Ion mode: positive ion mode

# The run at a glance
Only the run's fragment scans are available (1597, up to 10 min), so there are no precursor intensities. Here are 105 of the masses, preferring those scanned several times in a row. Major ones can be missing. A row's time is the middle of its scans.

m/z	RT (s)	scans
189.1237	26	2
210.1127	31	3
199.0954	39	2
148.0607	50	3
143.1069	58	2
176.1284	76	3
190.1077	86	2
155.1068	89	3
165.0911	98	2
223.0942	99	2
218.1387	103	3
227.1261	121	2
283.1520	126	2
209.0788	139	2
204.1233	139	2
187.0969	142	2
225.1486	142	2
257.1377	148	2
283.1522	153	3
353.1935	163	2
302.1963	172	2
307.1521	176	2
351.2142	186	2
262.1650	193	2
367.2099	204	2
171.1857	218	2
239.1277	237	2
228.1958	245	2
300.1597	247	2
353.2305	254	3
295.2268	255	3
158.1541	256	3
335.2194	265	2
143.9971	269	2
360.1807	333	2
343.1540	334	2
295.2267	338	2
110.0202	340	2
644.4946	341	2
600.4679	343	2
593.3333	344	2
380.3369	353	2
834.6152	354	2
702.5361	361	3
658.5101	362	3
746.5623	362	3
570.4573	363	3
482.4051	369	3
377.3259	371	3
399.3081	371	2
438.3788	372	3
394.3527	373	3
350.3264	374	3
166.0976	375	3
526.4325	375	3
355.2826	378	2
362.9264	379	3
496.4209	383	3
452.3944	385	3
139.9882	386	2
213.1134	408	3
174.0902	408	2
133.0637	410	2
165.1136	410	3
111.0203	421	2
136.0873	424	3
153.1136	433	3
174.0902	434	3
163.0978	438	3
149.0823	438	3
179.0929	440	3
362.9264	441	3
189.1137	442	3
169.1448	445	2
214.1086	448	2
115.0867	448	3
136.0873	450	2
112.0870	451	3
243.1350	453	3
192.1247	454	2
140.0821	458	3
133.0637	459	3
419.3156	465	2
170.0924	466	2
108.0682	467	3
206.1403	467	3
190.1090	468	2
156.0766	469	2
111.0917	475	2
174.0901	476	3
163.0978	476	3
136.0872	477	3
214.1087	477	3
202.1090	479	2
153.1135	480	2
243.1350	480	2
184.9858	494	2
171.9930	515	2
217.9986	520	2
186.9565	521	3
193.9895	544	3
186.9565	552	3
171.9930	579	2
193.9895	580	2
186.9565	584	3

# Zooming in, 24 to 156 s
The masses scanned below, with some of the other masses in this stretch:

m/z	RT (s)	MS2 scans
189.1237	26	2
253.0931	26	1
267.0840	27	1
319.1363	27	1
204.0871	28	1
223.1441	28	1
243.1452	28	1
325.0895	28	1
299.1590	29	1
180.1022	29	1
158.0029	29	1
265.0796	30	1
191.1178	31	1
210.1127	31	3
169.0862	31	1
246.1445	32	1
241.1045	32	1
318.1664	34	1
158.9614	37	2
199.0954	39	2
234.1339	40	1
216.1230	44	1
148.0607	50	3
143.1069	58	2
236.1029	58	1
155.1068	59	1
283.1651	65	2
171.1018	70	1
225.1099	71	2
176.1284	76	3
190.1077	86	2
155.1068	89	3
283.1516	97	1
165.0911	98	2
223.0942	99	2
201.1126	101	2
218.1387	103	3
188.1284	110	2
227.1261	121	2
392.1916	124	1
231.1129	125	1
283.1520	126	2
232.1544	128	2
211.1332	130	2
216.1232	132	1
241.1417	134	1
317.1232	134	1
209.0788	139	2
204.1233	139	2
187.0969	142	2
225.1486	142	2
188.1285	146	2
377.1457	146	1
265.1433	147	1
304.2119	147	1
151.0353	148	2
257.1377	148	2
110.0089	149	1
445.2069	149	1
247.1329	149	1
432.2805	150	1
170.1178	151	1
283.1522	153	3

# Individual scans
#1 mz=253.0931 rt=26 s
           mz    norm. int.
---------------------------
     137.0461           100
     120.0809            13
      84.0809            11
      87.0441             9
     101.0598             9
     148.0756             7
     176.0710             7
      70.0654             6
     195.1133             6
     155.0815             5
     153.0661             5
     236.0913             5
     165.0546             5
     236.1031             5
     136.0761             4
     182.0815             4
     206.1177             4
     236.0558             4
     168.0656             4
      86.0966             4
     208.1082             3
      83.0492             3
Tentatively Deoxyinosine, O=c1[nH]cnc2c1ncn2C1CC(O)C(CO)O1 or a related isomer (C10H12N4O4, [M+H]+). (p = 0.67).
Structure candidates for C10H12N4O4 [M+H]+, most likely first:
Deoxyinosine, O=c1[nH]cnc2c1ncn2C1CC(O)C(CO)O1, p=0.34
something else, p=0.66
Assigned peaks:
70.0654 C4H8N+ (loss of C6H5N3O4)
84.0809 C5H10N+ (loss of C5H3N3O4)
87.0441 C4H7O2+ (loss of C6H6N4O2)
101.0598 C5H9O2+ (loss of C5H4N4O2)
120.0809 C8H10N+ (loss of C2H3N3O4)
136.0761 C8H10NO+ (loss of C2H3N3O3)
137.0461 C5H5N4O+ (loss of C5H8O3)
148.0756 C9H10NO+ (loss of CH3N3O3)
153.0661 C7H9N2O2+ (loss of C3H4N2O2)
155.0815 C7H11N2O2+ (loss of C3H2N2O2)
182.0815 C9H12NO3+ (loss of CHN3O)

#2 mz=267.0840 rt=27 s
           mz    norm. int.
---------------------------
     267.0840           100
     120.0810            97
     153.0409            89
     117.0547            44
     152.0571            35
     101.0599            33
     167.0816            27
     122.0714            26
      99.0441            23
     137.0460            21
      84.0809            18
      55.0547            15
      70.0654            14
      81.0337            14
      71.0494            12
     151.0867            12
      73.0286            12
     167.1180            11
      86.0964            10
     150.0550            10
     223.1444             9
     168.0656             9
Ranked ion formulas (unconfirmed): C9H11N6O4+, score 0.33. Low-mass fragments fit 151.0867 C8H11N2O+, 137.0460 C5H5N4O+, 122.0714 C6H8N3+, 120.0810 C8H10N+, 117.0547 C5H9O3+, 101.0599 C5H9O2+, 99.0441 C5H7O2+, 86.0964 C5H12N+, 84.0809 C5H10N+, 81.0337 C5H5O+, 73.0286 C3H5O2+, 71.0494 C4H7O+, 70.0654 C4H8N+, 55.0547 C4H7+. Possible markers: 120.0810 (phenylalanine immonium), 84.0809 (lysine or pipecolate immonium).

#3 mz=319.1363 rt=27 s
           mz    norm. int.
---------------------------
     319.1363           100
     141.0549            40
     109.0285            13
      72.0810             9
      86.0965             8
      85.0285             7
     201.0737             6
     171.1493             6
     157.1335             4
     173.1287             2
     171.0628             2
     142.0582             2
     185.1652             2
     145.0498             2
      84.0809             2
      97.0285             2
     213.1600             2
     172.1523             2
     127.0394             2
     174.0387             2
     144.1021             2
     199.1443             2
Low-mass fragments fit 173.1287 C8H17N2O2+, 171.1493 C9H19N2O+, 157.1335 C8H17N2O+, 141.0549 C7H9O3+, 109.0285 C6H5O2+, 86.0965 C5H12N+, 85.0285 C4H5O2+, 72.0810 C4H10N+. Possible markers: 86.0965 (leucine or isoleucine immonium).

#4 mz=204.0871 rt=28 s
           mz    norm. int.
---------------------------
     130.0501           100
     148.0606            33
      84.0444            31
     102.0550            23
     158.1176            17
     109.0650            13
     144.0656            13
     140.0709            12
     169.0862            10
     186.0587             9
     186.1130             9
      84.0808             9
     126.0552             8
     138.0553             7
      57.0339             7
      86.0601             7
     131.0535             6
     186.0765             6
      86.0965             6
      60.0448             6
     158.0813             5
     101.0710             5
Tentatively 2-(propanoylamino)pentanedioic acid, CCC(=O)NC(CCC(=O)O)C(=O)O or a related isomer (C8H13NO5, [M+H]+). (p = 0.58).
Structure candidates for C8H13NO5 [M+H]+, most likely first:
2-(propanoylamino)pentanedioic acid, CCC(=O)NC(CCC(=O)O)C(=O)O, p=0.41
something else, p=0.59
Assigned peaks:
57.0339 C3H5O+ (loss of C5H9NO4)
60.0448 C2H6NO+ (loss of C6H8O4)
84.0444 C4H6NO+ (loss of C4H8O4)
84.0808 C5H10N+ (loss of C3H4O5)
86.0601 C4H8NO+ (loss of C4H6O4)
86.0965 C5H12N+ (loss of C3H2O5)
102.0550 C4H8NO2+ (loss of C4H6O3)
109.0650 C7H9O+ (loss of CH5NO4)
126.0552 C6H8NO2+ (loss of C2H6O3)
130.0501 C5H8NO3+ (loss of C3H6O2)
138.0553 C7H8NO2+
140.0709 C7H10NO2+ (loss of CH2O2 + H2O)
144.0656 C6H10NO3+ (loss of C2H4O2)
148.0606 C5H10NO4+ (loss of C3H4O)
158.0813 C7H12NO3+ (loss of CH2O2)
186.0765 C8H12NO4+ (loss of H2O)

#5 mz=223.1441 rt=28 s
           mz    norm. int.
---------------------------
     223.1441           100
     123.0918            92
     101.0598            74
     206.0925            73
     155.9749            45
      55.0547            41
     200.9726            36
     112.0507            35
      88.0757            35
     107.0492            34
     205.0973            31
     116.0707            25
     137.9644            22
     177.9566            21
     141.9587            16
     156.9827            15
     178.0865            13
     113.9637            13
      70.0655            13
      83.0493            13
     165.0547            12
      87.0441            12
The ion is C12H19N2O2+. This scan alone may not settle the call. (p = 0.97).
Assigned peaks:
55.0547 C4H7+ (loss of C8H12N2O2)
70.0655 C4H8N+ (loss of C8H11NO2)
83.0493 C5H7O+ (loss of C7H12N2O)
87.0441 C4H7O2+ (loss of C8H12N2)
88.0757 C4H10NO+ (loss of C8H9NO)
101.0598 C5H9O2+ (loss of C7H10N2)
107.0492 C7H7O+ (loss of C5H12N2O)
116.0707 C5H10NO2+ (loss of C7H9N)
123.0918 C7H11N2+ (loss of C5H8O2)
178.0865 C10H12NO2+ (loss of C2H7N)
223.1441 precursor

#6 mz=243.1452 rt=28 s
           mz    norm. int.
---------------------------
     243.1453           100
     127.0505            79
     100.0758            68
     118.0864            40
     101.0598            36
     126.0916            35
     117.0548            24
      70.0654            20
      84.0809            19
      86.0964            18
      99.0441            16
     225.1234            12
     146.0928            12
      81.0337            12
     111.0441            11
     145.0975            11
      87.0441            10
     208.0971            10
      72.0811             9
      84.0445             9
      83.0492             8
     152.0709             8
Tentative composition C10H19N4O3+. (p = 0.69).
Assigned peaks:
70.0654 C4H8N+ (loss of C6H11N3O3)
72.0811 C4H10N+ (loss of C6H9N3O3)
81.0337 C5H5O+ (loss of C5H14N4O2)
83.0492 C5H7O+ (loss of C5H12N4O2)
84.0445 C4H6NO+ (loss of C6H13N3O2)
84.0809 C5H10N+ (loss of C5H9N3O3)
86.0964 C5H12N+ (loss of C5H7N3O3)
87.0441 C4H7O2+ (loss of C6H12N4O)
99.0441 C5H7O2+ (loss of C5H12N4O)
100.0758 C5H10NO+ (loss of C5H9N3O2)
101.0598 C5H9O2+ (loss of C5H10N4O)
111.0441 C6H7O2+ (loss of C4H12N4O)
117.0548 C5H9O3+ (loss of C5H10N4)
118.0864 C5H12NO2+ (loss of C5H7N3O)
126.0916 C7H12NO+ (loss of C3H7N3O2)
127.0505 C5H7N2O2+ (loss of C5H12N2O)
145.0975 C6H13N2O2+ (loss of C4H6N2O)
146.0928 C5H12N3O2+ (loss of C5H7NO)
152.0709 C8H10NO2+ (loss of C2H9N3O)
243.1453 precursor

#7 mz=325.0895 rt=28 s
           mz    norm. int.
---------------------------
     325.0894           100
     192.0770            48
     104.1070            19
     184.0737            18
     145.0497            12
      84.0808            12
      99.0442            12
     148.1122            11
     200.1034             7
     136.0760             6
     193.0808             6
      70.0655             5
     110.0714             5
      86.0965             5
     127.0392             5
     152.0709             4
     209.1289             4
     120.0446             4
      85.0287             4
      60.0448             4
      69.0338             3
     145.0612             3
Low-mass fragments fit 152.0709 C8H10NO2+, 145.0612 C5H9N2O3+, 145.0497 C6H9O4+, 136.0760 C8H10NO+, 127.0392 C6H7O3+, 110.0714 C5H8N3+, 104.1070 C5H14NO+, 99.0442 C5H7O2+, 86.0965 C5H12N+, 85.0287 C4H5O2+, 84.0808 C5H10N+, 70.0655 C4H8N+, 69.0338 C4H5O+, 60.0448 C2H6NO+. Possible markers: 104.1070 (choline), 84.0808 (lysine or pipecolate immonium).

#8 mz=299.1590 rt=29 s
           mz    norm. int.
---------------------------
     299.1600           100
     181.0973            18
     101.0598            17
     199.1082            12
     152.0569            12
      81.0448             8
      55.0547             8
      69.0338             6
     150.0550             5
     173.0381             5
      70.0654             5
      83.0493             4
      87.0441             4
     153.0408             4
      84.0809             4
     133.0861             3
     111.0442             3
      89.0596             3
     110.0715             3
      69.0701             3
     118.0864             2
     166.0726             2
Low-mass fragments fit 166.0726 C6H8N5O+, 133.0861 C6H13O3+, 118.0864 C5H12NO2+, 111.0442 C6H7O2+, 110.0715 C5H8N3+, 101.0598 C5H9O2+, 89.0596 C4H9O2+, 87.0441 C4H7O2+, 84.0809 C5H10N+, 83.0493 C5H7O+, 81.0448 C4H5N2+, 70.0654 C4H8N+, 69.0701 C5H9+, 69.0338 C4H5O+, 55.0547 C4H7+. Possible markers: 133.0861 (polyethylene glycol unit), 89.0596 (polyethylene glycol unit), 84.0809 (lysine or pipecolate immonium).

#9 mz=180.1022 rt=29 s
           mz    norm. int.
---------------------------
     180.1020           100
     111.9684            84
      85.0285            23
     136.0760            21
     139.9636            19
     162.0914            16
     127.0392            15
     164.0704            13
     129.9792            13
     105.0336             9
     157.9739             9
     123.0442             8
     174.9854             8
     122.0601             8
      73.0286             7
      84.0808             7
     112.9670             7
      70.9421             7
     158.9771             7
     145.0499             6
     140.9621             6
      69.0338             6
C10H14NO2+; most likely C10H13NO2 as [M+H]+. No structure assigned.

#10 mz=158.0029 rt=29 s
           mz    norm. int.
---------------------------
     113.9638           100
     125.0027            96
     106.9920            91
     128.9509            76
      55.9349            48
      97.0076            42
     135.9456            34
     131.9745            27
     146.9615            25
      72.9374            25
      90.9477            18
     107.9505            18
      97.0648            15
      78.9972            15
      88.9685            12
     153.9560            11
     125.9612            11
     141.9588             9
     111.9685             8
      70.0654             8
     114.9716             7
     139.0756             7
Probably not a sample metabolite as such: iron adduct ion, FeC5H10O2+. (p = 0.97)

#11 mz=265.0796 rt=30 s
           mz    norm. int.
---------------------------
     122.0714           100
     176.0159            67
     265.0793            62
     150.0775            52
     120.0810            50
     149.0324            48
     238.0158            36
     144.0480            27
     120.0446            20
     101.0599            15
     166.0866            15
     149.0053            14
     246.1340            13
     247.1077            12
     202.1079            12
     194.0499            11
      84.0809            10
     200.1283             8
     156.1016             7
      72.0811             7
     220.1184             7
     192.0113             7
The ion is C10H14N2NaO5+.

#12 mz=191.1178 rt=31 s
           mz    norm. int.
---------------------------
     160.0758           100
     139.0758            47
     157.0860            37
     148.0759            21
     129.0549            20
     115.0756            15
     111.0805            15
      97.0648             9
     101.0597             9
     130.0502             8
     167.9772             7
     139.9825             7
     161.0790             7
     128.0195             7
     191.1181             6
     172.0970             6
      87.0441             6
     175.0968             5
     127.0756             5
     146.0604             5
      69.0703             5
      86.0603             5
[M+H]+ of C11H14N2O; best candidate, uncertain: N-Methylserotonin, CNCCc1c[nH]c2ccc(O)cc12. (p = 0.58). Likely class: Indoles and derivatives.
Structure candidates for C11H14N2O [M+H]+, most likely first:
N-Methylserotonin, CNCCc1c[nH]c2ccc(O)cc12, p=0.58
Norpsilocin, CNCCc1c[nH]c2cccc(O)c12, p=0.08
something else, p=0.34
Assigned peaks:
69.0703 C5H9+ (loss of C6H6N2O)
86.0603 C4H8NO+ (loss of C7H7N)
97.0648 C6H9O+ (loss of C5H6N2)
111.0805 C7H11O+ (loss of C4H4N2)
146.0604 C9H8NO+ (loss of C2H7N)
148.0759 C9H10NO+ (loss of C2H5N)
160.0758 C10H10NO+ (loss of CH5N)
191.1181 precursor

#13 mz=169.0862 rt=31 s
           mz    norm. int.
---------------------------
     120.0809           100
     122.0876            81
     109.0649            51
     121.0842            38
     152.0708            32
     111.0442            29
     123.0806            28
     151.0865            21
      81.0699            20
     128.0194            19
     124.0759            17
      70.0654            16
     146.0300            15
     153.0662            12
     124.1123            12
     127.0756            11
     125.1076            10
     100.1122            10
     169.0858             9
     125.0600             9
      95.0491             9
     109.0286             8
Precursor loses C2H2O to 127.0756, CH2O2 to 123.0806, C2H4O2 to 109.0649. Low-mass fragments fit 153.0662 C7H9N2O2+, 127.0756 C7H11O2+, 125.0600 C7H9O2+, 124.0759 C7H10NO+, 123.0806 C8H11O+, 120.0809 C8H10N+, 111.0442 C6H7O2+, 109.0649 C7H9O+, 109.0286 C6H5O2+, 95.0491 C6H7O+, 81.0699 C6H9+. Possible markers: 120.0809 (phenylalanine immonium).

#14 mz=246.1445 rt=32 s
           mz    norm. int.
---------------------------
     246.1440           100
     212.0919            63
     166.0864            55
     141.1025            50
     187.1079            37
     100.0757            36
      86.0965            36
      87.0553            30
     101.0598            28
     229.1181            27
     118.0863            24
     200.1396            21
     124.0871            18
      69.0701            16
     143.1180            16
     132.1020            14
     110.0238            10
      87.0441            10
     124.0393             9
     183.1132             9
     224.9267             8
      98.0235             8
C10H20N3O4+; most likely C10H19N3O4 as [M+H]+. No structure assigned. (p = 0.95). Likely class: Carboxylic acids and derivatives.
Structure candidates for C10H19N3O4 [M+H]+, most likely first:
Asparaginyl-Isoleucine, CCC(C)C(NC(=O)C(N)CC(N)=O)C(=O)O, p=0.18
Asn-Leu, CC(C)CC(NC(=O)C(N)CC(N)=O)C(=O)O, p=0.04
something else, p=0.78
Assigned peaks:
69.0701 C5H9+ (loss of C5H11N3O4)
86.0965 C5H12N+ (loss of C5H8N2O4)
87.0441 C4H7O2+ (loss of C6H13N3O2)
87.0553 C3H7N2O+ (loss of C7H13NO3)
98.0235 C4H4NO2+ (loss of C6H16N2O2)
100.0757 C5H10NO+ (loss of C5H10N2O3)
101.0598 C5H9O2+ (loss of C5H11N3O2)
110.0238 C5H4NO2+
118.0863 C5H12NO2+ (loss of C5H8N2O2)
124.0393 C6H6NO2+
124.0871 C6H10N3+ (loss of C4H10O4)
132.1020 C6H14NO2+ (loss of C4H6N2O2)
141.1025 C7H13N2O+ (loss of C3H7NO3)
143.1180 C7H15N2O+ (loss of C3H5NO3)
166.0864 C9H12NO2+
183.1132 C9H15N2O2+ (loss of CH5NO2)
187.1079 C8H15N2O3+ (loss of C2H5NO)
200.1396 C9H18N3O2+ (loss of CH2O2)
229.1181 C10H17N2O4+ (loss of NH3)
246.1440 precursor

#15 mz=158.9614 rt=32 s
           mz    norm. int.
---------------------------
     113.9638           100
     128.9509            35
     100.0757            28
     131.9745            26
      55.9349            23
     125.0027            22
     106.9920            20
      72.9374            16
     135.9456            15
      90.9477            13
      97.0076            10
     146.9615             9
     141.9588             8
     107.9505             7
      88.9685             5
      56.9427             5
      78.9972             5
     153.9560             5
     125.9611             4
Reads as salt cluster ion. (p = 0.80)

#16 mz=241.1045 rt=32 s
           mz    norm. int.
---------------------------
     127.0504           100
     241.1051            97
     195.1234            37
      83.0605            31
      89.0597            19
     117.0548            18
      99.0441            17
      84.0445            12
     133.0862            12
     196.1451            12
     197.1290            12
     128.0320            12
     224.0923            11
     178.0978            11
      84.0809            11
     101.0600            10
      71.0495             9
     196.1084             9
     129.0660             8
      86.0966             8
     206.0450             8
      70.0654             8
Low-mass fragments fit 133.0862 C6H13O3+, 117.0548 C5H9O3+, 101.0600 C5H9O2+, 99.0441 C5H7O2+, 89.0597 C4H9O2+, 86.0966 C5H12N+, 84.0809 C5H10N+, 84.0445 C4H6NO+, 83.0605 C4H7N2+, 71.0495 C4H7O+, 70.0654 C4H8N+. Possible markers: 89.0597 (polyethylene glycol unit).

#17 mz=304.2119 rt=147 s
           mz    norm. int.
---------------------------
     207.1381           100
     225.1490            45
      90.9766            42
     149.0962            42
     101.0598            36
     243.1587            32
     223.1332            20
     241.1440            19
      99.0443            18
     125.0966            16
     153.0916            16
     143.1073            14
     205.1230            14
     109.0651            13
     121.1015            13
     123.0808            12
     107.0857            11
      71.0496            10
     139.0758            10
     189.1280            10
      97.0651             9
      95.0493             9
C15H30NO5+; most likely C15H26O5 as [M+NH4]+. No structure assigned. (p = 0.79).
Assigned peaks:
71.0496 C4H7O+
95.0493 C6H7O+
97.0651 C6H9O+
99.0443 C5H7O2+
101.0598 C5H9O2+
107.0857 C8H11+
109.0651 C7H9O+
121.1015 C9H13+
123.0808 C8H11O+
125.0966 C8H13O+ (loss of C7H17NO4)
139.0758 C8H11O2+
143.1073 C8H15O2+ (loss of C7H15NO3)
149.0962 C10H13O+
153.0916 C9H13O2+
189.1280 C13H17O+
205.1230 C13H17O2+
207.1381 C13H19O2+
223.1332 C13H19O3+
225.1490 C13H21O3+
241.1440 C13H21O4+
243.1587 C13H23O4+ (loss of C2H7NO)

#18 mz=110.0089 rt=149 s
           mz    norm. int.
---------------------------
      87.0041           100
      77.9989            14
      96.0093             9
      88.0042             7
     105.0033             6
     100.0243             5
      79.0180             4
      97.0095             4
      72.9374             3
Probably not a sample metabolite as such: magnesium adduct ion, MgC3H4NO2+. (p = 0.94)

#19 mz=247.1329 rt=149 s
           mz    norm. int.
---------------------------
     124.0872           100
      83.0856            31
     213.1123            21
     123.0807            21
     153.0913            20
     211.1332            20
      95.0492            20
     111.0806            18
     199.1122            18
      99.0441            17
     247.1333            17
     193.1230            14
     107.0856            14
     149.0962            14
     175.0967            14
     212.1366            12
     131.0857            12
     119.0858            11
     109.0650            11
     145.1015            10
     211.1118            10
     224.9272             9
The ion is C15H19O3+. (p = 0.99).
Assigned peaks:
83.0856 C6H11+ (loss of C9H8O3)
95.0492 C6H7O+ (loss of C9H12O2)
99.0441 C5H7O2+ (loss of C10H12O)
107.0856 C8H11+ (loss of C7H8O3)
109.0650 C7H9O+ (loss of C8H10O2)
111.0806 C7H11O+ (loss of C8H8O2)
119.0858 C9H11+ (loss of C6H8O3)
123.0807 C8H11O+ (loss of C7H8O2)
131.0857 C10H11+ (loss of C5H8O3)
145.1015 C11H13+ (loss of C4H6O3)
149.0962 C10H13O+ (loss of C5H6O2)
153.0913 C9H13O2+ (loss of C6H6O)
193.1230 C12H17O2+ (loss of C3H2O)
199.1122 C14H15O+ (loss of CH4O2)
211.1118 C15H15O+ (loss of 2 H2O)
247.1333 precursor

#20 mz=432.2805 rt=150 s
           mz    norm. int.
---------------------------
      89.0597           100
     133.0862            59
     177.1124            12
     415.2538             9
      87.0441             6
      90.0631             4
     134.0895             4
[M+NH4]+ of C18H38O10, probably Nonaethylene glycol, OCCOCCOCCOCCOCCOCCOCCOCCOCCO. (p = 0.88). Likely class: Organooxygen compounds.
Structure candidates for C18H38O10 [M+NH4]+, most likely first:
Nonaethylene glycol, OCCOCCOCCOCCOCCOCCOCCOCCOCCO, p=0.88
something else, p=0.12
Assigned peaks:
87.0441 C4H7O2+
89.0597 C4H9O2+ from *CCOCCO
133.0862 C6H13O3+ from *CCOCCOCCO
177.1124 C8H17O4+ from *CCOCCOCCOCCO
415.2538 C18H39O10+ (loss of NH3)

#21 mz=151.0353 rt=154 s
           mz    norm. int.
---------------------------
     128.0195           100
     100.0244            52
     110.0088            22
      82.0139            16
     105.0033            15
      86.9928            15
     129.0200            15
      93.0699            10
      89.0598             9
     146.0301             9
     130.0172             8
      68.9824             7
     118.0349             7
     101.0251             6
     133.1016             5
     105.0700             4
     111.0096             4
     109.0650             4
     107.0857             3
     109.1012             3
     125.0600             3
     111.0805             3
Probably not a sample metabolite as such: magnesium adduct ion, MgC5H7N2O2+. (p = 0.79)

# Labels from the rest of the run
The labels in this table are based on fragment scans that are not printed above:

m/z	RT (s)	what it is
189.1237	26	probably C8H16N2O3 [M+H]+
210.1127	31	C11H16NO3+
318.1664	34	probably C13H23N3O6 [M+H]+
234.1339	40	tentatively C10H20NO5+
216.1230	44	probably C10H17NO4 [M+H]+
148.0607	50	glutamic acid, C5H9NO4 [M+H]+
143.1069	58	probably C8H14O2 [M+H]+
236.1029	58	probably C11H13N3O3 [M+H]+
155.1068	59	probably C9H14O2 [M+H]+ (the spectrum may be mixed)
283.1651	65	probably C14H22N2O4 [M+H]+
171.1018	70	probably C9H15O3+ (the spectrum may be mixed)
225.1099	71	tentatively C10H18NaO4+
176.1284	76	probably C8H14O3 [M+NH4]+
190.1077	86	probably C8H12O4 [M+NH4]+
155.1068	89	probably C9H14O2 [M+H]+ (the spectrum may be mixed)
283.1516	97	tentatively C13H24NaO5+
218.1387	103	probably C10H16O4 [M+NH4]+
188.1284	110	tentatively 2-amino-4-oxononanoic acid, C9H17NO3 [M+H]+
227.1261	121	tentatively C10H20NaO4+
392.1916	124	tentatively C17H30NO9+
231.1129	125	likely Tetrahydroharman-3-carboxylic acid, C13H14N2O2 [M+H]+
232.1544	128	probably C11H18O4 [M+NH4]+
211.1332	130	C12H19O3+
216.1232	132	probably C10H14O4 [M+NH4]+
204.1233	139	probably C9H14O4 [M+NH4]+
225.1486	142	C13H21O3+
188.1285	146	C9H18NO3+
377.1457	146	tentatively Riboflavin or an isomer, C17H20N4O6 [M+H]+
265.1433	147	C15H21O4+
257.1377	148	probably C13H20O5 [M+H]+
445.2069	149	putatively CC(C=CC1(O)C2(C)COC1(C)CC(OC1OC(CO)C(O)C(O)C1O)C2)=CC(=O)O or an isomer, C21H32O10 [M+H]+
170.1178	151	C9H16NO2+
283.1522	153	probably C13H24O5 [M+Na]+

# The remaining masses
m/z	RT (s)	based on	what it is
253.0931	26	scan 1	tentatively Deoxyinosine or an isomer, C10H12N4O4 [M+H]+
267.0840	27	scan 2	unknown
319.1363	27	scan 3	unknown
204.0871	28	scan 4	tentatively 2-(propanoylamino)pentanedioic acid or an isomer, C8H13NO5 [M+H]+
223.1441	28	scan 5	probably C12H19N2O2+
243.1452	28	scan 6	tentatively C10H19N4O3+
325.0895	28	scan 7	unknown
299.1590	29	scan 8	unknown
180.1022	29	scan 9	probably C10H13NO2 [M+H]+
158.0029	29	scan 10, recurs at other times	probably an iron adduct ion (perhaps background, or a peak's tail)
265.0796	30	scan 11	probably C10H14N2NaO5+
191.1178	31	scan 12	tentatively N-Methylserotonin, C11H14N2O [M+H]+
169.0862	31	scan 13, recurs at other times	unknown (perhaps background, or a peak's tail)
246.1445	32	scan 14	probably C10H19N3O4 [M+H]+
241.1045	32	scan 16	unknown
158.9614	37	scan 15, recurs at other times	probably a salt cluster ion (perhaps background, or a peak's tail)
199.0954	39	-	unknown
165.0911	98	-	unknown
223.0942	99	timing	probably [M+Na]+ of the molecule that gives 218.1387 (C10H16O4)
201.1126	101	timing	probably [M+H]+ of the molecule that gives 218.1387 (C10H16O4)
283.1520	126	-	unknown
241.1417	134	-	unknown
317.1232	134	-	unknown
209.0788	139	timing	probably [M+Na]+ of the molecule that gives 204.1233 (C9H14O4)
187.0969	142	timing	probably [M+H]+ of the molecule that gives 204.1233 (C9H14O4)
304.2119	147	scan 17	probably C15H26O5 [M+NH4]+
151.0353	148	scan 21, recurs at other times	probably a magnesium adduct ion (perhaps background, or a peak's tail)
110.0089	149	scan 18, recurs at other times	probably a magnesium adduct ion (perhaps background, or a peak's tail)
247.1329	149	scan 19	C15H19O3+
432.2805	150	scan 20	likely Nonaethylene glycol, C18H38O10 [M+NH4]+, usually a lab contaminant

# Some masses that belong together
- At 103 s, 3 masses probably come from one molecule, C10H16O4: 218.1387 [M+NH4]+, 201.1126 [M+H]+ and 223.0942 [M+Na]+.
- At 139 s, 3 masses probably come from one molecule, C9H14O4: 204.1233 [M+NH4]+, 187.0969 [M+H]+ and 209.0788 [M+Na]+.